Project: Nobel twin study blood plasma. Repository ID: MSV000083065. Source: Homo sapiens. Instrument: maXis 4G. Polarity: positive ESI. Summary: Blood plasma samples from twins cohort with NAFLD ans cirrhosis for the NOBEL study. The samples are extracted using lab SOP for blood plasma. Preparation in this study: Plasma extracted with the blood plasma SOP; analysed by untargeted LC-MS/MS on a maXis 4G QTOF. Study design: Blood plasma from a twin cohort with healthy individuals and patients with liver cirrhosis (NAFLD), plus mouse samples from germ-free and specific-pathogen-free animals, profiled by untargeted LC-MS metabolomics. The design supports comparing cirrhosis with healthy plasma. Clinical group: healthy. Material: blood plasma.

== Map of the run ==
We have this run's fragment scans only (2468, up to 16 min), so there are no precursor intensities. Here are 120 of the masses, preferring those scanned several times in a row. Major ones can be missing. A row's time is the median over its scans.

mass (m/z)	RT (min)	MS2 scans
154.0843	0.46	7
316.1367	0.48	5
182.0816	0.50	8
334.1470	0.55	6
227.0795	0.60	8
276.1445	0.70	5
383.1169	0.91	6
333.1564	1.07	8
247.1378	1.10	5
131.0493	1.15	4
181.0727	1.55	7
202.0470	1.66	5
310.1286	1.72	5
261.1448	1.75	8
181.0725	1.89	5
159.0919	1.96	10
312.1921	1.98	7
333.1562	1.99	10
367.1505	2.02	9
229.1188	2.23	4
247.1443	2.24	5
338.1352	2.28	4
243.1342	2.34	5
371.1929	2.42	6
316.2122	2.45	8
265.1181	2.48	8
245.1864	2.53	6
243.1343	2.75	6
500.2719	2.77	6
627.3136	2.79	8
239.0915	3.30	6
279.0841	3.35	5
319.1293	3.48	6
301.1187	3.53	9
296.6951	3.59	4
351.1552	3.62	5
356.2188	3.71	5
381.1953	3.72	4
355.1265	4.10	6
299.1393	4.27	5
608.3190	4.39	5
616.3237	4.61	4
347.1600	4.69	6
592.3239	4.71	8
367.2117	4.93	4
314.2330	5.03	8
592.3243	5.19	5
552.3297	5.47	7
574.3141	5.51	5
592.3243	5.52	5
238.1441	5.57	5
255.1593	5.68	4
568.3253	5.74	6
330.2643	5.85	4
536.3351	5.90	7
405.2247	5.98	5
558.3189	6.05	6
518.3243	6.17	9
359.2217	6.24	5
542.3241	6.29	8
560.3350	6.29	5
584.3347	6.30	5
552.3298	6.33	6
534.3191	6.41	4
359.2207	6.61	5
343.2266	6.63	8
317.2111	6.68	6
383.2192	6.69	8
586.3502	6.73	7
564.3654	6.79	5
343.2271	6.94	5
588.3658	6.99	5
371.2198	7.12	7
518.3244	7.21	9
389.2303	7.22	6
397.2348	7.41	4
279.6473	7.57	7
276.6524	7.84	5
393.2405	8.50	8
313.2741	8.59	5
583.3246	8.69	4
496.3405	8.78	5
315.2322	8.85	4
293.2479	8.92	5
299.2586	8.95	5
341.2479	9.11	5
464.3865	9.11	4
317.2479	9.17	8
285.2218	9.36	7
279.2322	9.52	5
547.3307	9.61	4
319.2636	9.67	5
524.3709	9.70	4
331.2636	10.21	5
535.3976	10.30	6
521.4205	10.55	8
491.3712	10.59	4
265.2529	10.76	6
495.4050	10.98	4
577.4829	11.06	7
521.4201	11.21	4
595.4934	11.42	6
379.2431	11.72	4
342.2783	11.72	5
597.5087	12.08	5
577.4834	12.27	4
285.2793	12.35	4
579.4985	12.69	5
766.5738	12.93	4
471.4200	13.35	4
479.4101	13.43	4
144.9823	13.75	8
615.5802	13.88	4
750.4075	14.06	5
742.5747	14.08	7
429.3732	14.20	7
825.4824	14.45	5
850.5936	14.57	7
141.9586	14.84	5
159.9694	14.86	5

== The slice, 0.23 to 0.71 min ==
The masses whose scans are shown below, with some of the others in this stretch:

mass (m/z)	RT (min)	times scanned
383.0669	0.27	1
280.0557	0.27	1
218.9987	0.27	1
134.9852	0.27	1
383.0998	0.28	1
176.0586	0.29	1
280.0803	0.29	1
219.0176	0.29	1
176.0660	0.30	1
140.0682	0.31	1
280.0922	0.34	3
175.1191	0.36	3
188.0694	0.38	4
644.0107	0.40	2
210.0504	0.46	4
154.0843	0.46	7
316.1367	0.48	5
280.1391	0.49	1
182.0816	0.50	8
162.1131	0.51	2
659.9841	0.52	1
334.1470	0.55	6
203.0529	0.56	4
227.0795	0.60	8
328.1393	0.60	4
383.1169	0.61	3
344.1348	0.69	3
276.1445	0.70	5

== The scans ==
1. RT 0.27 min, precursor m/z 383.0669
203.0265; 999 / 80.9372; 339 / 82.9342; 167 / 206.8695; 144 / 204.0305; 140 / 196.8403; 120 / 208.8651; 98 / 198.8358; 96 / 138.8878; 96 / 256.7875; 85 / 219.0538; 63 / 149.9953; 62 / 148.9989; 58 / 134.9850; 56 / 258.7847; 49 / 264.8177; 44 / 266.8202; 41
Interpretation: Reads as inorganic or metal-containing ion. Confidence 0.80.

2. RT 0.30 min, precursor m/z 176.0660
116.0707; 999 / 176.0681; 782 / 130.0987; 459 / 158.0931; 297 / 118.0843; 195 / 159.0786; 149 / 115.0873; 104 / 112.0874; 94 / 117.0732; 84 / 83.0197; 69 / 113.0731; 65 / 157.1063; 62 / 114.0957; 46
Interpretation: Not annotated.

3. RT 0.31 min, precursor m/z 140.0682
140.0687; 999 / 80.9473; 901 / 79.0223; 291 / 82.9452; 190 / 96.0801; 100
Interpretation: Ion formula probably C5H11NNaO2+. This ion alone may not settle the call. Much of the strong signal is not assigned to this ion.

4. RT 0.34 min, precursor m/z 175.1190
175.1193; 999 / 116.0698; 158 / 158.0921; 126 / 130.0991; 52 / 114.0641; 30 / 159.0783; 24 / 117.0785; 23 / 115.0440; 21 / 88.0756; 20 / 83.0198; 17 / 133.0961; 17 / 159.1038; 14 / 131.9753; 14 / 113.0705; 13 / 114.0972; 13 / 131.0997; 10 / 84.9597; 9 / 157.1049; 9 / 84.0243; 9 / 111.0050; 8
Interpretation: [M+H]+ of C6H14N4O2; probably Arginine, NC(N)=NCCCC(N)C(=O)O or a near isomer. Confidence 0.77. Likely class: Carboxylic acids and derivatives. A better scan would help confirm this.
Peak assignments: 88.0756 C4H10NO+ loss of C2H5N3O; 113.0705 C5H9N2O+ loss of CH6N2O; 116.0698 C5H10NO2+ loss of CH5N3; 158.0921 C6H12N3O2+ loss of NH3; 175.1193 C6H15N4O2+ (precursor)
Ranked candidates for C6H14N4O2 [M+H]+: Arginine, NC(N)=NCCCC(N)C(=O)O (46%); 3-amino-5-(diaminomethylideneamino)pentanoic acid, N=C(N)NCCC(N)CC(=O)O (4%); something else (50%)

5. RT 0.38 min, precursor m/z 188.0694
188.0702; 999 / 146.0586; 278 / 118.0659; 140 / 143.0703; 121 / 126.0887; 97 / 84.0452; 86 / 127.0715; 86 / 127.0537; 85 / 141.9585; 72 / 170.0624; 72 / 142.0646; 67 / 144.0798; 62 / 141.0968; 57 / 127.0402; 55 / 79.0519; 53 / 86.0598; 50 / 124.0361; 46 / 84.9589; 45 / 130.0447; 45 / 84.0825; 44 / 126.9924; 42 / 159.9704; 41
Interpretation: Ion formula probably C6H11ClN5+. A better scan would help confirm this.

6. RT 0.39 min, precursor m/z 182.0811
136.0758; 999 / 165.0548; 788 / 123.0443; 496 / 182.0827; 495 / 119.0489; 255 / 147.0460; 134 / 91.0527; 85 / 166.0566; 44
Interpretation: Ion formula C9H12NO3+; adduct and structure open. Confidence 1.00.
Peak assignments: 119.0489 C8H7O+ loss of CH5NO2; 123.0443 C7H7O2+ loss of C2H5NO; 136.0758 C8H10NO+ loss of CH2O2; 165.0548 C9H9O3+ loss of NH3; 182.0827 C9H12NO3+ (precursor)

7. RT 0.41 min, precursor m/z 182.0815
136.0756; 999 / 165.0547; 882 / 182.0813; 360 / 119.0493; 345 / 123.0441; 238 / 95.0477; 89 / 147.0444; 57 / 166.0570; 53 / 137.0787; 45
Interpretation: Level 2: Tyrosine | C9H11NO3 | [M+H]+ | NC(Cc1ccc(O)cc1)C(=O)O.
Peak assignments: 119.0493 C8H7O+ loss of CH5NO2; 123.0441 C7H7O2+ loss of C2H5NO; 136.0756 C8H10NO+ loss of CH2O2; 147.0444 C9H7O2+ loss of H2O + NH3; 165.0547 C9H9O3+ loss of NH3; 182.0813 C9H12NO3+ (precursor)

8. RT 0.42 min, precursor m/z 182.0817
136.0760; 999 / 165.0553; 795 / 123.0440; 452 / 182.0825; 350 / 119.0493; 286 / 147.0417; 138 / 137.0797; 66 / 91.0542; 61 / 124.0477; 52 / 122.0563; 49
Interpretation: [M+H]+, C9H11NO3, NC(Cc1ccc(O)cc1)C(=O)O, Tyrosine [level 2].
Peak assignments: 91.0542 C7H7+ loss of C2H5NO3; 119.0493 C8H7O+ loss of CH5NO2; 123.0440 C7H7O2+ loss of C2H5NO; 136.0760 C8H10NO+ loss of CH2O2; 165.0553 C9H9O3+ loss of NH3; 182.0825 C9H12NO3+ (precursor)

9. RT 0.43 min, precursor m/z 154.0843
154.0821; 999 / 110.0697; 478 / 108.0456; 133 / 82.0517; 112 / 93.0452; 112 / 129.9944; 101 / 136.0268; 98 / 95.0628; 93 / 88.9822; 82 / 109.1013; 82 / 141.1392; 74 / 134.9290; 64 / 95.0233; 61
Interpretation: By mass alone: 93.0452 C5H5N2+.

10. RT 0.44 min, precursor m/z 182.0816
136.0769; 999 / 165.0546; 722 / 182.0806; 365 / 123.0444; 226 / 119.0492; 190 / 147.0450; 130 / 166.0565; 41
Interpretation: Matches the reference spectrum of Tyrosine. Formula C9H11NO3, ion [M+H]+, structure c1(CC(N)C(=O)O)ccc(O)cc1.
Peak assignments: 119.0492 C8H7O+ loss of CH5NO2; 123.0444 C7H7O2+ loss of C2H5NO; 147.0450 C9H7O2+ loss of H2O + NH3; 165.0546 C9H9O3+ loss of NH3; 182.0806 C9H12NO3+ (precursor)

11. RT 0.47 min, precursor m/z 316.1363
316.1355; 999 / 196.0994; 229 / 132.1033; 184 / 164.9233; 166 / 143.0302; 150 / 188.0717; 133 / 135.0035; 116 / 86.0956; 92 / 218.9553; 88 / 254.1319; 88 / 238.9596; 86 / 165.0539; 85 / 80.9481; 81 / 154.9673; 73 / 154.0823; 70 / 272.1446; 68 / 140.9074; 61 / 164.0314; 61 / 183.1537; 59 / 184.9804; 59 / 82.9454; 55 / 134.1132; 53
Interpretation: Ion formula probably C12H23NNaO7+. A better scan would help confirm this.

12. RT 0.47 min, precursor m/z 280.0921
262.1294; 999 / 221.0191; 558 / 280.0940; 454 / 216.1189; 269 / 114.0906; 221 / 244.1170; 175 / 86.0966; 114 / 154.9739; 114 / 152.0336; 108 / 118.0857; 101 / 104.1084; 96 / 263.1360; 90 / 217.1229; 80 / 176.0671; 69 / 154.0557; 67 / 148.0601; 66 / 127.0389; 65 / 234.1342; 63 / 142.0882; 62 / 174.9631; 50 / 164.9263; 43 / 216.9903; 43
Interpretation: Ion formula probably C8H20NNaO6P+.

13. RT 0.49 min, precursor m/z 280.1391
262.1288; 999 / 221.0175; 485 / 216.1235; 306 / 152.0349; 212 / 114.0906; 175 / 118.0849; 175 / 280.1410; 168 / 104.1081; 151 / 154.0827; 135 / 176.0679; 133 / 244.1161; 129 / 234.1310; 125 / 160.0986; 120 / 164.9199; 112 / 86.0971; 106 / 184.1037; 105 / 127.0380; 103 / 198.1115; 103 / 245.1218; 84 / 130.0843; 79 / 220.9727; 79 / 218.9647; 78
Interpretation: Ion formula probably C11H22NO7+. Confidence 0.86.
Peak assignments: 86.0971 C5H12N+; 104.1081 C5H14NO+; 114.0906 C6H12NO+; 152.0349 C7H6NO3+; 216.1235 C10H18NO4+ loss of CH2O2 + H2O; 262.1288 C11H20NO6+ loss of H2O; 280.1410 C11H22NO7+ (precursor)
Ranked candidates for C11H21NO7 [M+H]+: CC(C)C(NCC(=O)C(O)C(O)C(O)CO)C(=O)O (10%); N-(1-deoxy-fructopyranos-1-yl)-valine betaine, CC(C)C(NCC1(O)OCC(O)C(O)C1O)C(=O)O (10%); N-(1-Deoxy-1-fructosyl)valine, CC(C)C(NCC1(O)OC(CO)C(O)C1O)C(=O)O (8%); something else (72%)

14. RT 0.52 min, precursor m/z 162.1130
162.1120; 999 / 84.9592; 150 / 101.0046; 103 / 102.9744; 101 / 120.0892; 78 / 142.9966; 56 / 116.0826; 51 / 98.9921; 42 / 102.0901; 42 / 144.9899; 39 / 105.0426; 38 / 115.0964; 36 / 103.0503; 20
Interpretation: Ion formula C7H16NO3+; adduct and structure open. A better scan would help confirm this.

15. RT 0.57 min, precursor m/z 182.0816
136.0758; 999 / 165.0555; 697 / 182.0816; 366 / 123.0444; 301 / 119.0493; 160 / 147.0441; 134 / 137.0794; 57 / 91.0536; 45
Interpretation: Neutral formula C9H11NO3 ([M+H]+); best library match Tyrosine, SMILES OC(=O)C(N)Cc1ccc(O)cc1. A positional isomer or stereoisomer could give the same spectrum.
Peak assignments: 91.0536 C7H7+ loss of C2H5NO3; 119.0493 C8H7O+ loss of CH5NO2; 123.0444 C7H7O2+ loss of C2H5NO; 136.0758 C8H10NO+ loss of CH2O2; 147.0441 C9H7O2+ loss of H2O + NH3; 165.0555 C9H9O3+ loss of NH3; 182.0816 C9H12NO3+ (precursor)

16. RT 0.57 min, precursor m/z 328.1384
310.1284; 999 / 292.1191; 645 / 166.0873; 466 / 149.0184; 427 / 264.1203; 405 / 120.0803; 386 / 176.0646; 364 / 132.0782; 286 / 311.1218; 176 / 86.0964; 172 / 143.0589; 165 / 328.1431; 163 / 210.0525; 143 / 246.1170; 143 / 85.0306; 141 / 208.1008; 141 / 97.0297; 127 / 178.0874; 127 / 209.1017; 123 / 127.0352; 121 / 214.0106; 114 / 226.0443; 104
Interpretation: Ion formula probably C15H22NO7+. A better scan would help confirm this. Confidence 0.88.
Peak assignments: 86.0964 C5H12N+; 120.0803 C8H10N+; 166.0873 C9H12NO2+; 178.0874 C10H12NO2+; 209.1017 C8H17O6+; 210.0525 C10H10O5+•; 214.0106 C8H6O7+•; 292.1191 C15H18NO5+ loss of 2 H2O; 310.1284 C15H20NO6+ loss of H2O; 328.1431 C15H22NO7+ (precursor)

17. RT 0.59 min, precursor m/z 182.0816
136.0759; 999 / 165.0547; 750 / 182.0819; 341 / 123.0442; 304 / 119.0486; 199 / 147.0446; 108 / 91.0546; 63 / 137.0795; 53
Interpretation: Ion formula C9H12NO3+; adduct and structure open. Confidence 1.00.
Peak assignments: 91.0546 C7H7+ loss of C2H5NO3; 119.0486 C8H7O+ loss of CH5NO2; 123.0442 C7H7O2+ loss of C2H5NO; 136.0759 C8H10NO+ loss of CH2O2; 147.0446 C9H7O2+ loss of H2O + NH3; 165.0547 C9H9O3+ loss of NH3; 182.0819 C9H12NO3+ (precursor)

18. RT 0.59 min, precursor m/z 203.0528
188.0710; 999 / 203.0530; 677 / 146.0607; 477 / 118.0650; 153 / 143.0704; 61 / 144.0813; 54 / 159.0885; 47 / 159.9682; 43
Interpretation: Ion formula probably C12H11OS+. Possibly formed in the source. Much of the strong signal is not assigned to this ion.

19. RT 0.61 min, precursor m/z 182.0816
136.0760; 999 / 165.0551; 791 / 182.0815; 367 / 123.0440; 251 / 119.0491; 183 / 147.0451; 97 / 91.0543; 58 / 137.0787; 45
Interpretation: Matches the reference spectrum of Tyrosine. Formula C9H11NO3, ion [M+H]+, structure NC(Cc1ccc(O)cc1)C(=O)O. A positional isomer or stereoisomer could give the same spectrum.
Peak assignments: 91.0543 C7H7+ loss of C2H5NO3; 119.0491 C8H7O+ loss of CH5NO2; 123.0440 C7H7O2+ loss of C2H5NO; 136.0760 C8H10NO+ loss of CH2O2; 147.0451 C9H7O2+ loss of H2O + NH3; 165.0551 C9H9O3+ loss of NH3; 182.0815 C9H12NO3+ (precursor)

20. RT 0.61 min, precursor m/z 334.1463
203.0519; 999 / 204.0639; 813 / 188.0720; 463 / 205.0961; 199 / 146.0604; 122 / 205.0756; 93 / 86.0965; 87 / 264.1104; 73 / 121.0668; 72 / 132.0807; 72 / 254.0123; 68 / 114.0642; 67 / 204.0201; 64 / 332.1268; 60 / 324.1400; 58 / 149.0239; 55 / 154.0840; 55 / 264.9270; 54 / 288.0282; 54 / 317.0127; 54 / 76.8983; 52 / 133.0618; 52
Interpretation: Ion formula probably C18H24NO3S+. A better scan would help confirm this.

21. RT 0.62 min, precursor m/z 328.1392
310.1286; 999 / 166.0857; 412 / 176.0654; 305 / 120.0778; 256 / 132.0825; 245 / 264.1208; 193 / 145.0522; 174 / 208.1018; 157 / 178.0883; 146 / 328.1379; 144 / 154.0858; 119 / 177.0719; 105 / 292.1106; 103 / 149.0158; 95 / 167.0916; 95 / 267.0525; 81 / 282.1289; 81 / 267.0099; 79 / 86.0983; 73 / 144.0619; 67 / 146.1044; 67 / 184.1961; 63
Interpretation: Ion formula C15H22NO7+; adduct and structure open. Confidence 0.90.
Peak assignments: 145.0522 C9H7NO+•; 154.0858 C8H12NO2+; 166.0857 C9H12NO2+; 310.1286 C15H20NO6+ loss of H2O; 328.1379 C15H22NO7+ (precursor)

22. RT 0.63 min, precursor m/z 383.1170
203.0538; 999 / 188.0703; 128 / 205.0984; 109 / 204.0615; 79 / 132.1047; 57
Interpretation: Ion formula probably C12H24NaO12+. A better scan would help confirm this.

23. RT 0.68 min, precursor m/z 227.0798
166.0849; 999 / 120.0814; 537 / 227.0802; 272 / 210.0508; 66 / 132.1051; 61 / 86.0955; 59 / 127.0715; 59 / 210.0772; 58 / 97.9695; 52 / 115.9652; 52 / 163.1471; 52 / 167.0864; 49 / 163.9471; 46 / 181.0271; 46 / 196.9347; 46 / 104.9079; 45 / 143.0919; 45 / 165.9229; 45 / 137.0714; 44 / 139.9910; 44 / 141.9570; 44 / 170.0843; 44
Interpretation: Ion formula probably C11H12N2NaO2+. This ion alone may not settle the call.

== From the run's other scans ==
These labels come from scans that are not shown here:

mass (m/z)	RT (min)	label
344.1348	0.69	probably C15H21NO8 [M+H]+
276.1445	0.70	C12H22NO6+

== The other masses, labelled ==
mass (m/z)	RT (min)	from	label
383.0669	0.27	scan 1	probably an inorganic or metal-containing ion
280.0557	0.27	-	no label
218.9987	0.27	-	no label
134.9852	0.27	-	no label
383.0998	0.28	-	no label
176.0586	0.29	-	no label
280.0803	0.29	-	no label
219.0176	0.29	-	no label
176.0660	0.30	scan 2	no label
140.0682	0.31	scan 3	tentatively C5H11NNaO2+ (the spectrum may be mixed)
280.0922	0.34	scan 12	tentatively C8H20NNaO6P+
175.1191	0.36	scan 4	likely Arginine or an isomer, C6H14N4O2 [M+H]+
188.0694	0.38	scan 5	tentatively C6H11ClN5+
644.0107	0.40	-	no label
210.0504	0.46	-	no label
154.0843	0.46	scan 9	no label
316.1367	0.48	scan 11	tentatively C12H23NNaO7+
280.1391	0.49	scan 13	tentatively C11H22NO7+
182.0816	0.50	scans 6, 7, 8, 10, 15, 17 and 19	putatively Tyrosine, C9H11NO3 [M+H]+
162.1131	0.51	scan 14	probably C7H16NO3+
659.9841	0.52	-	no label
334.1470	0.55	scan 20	tentatively C18H24NO3S+
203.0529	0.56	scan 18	tentatively C12H11OS+ (the spectrum may be mixed)
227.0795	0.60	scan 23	tentatively C11H12N2NaO2+
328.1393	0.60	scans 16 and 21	tentatively C15H22NO7+
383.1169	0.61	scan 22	tentatively C12H24NaO12+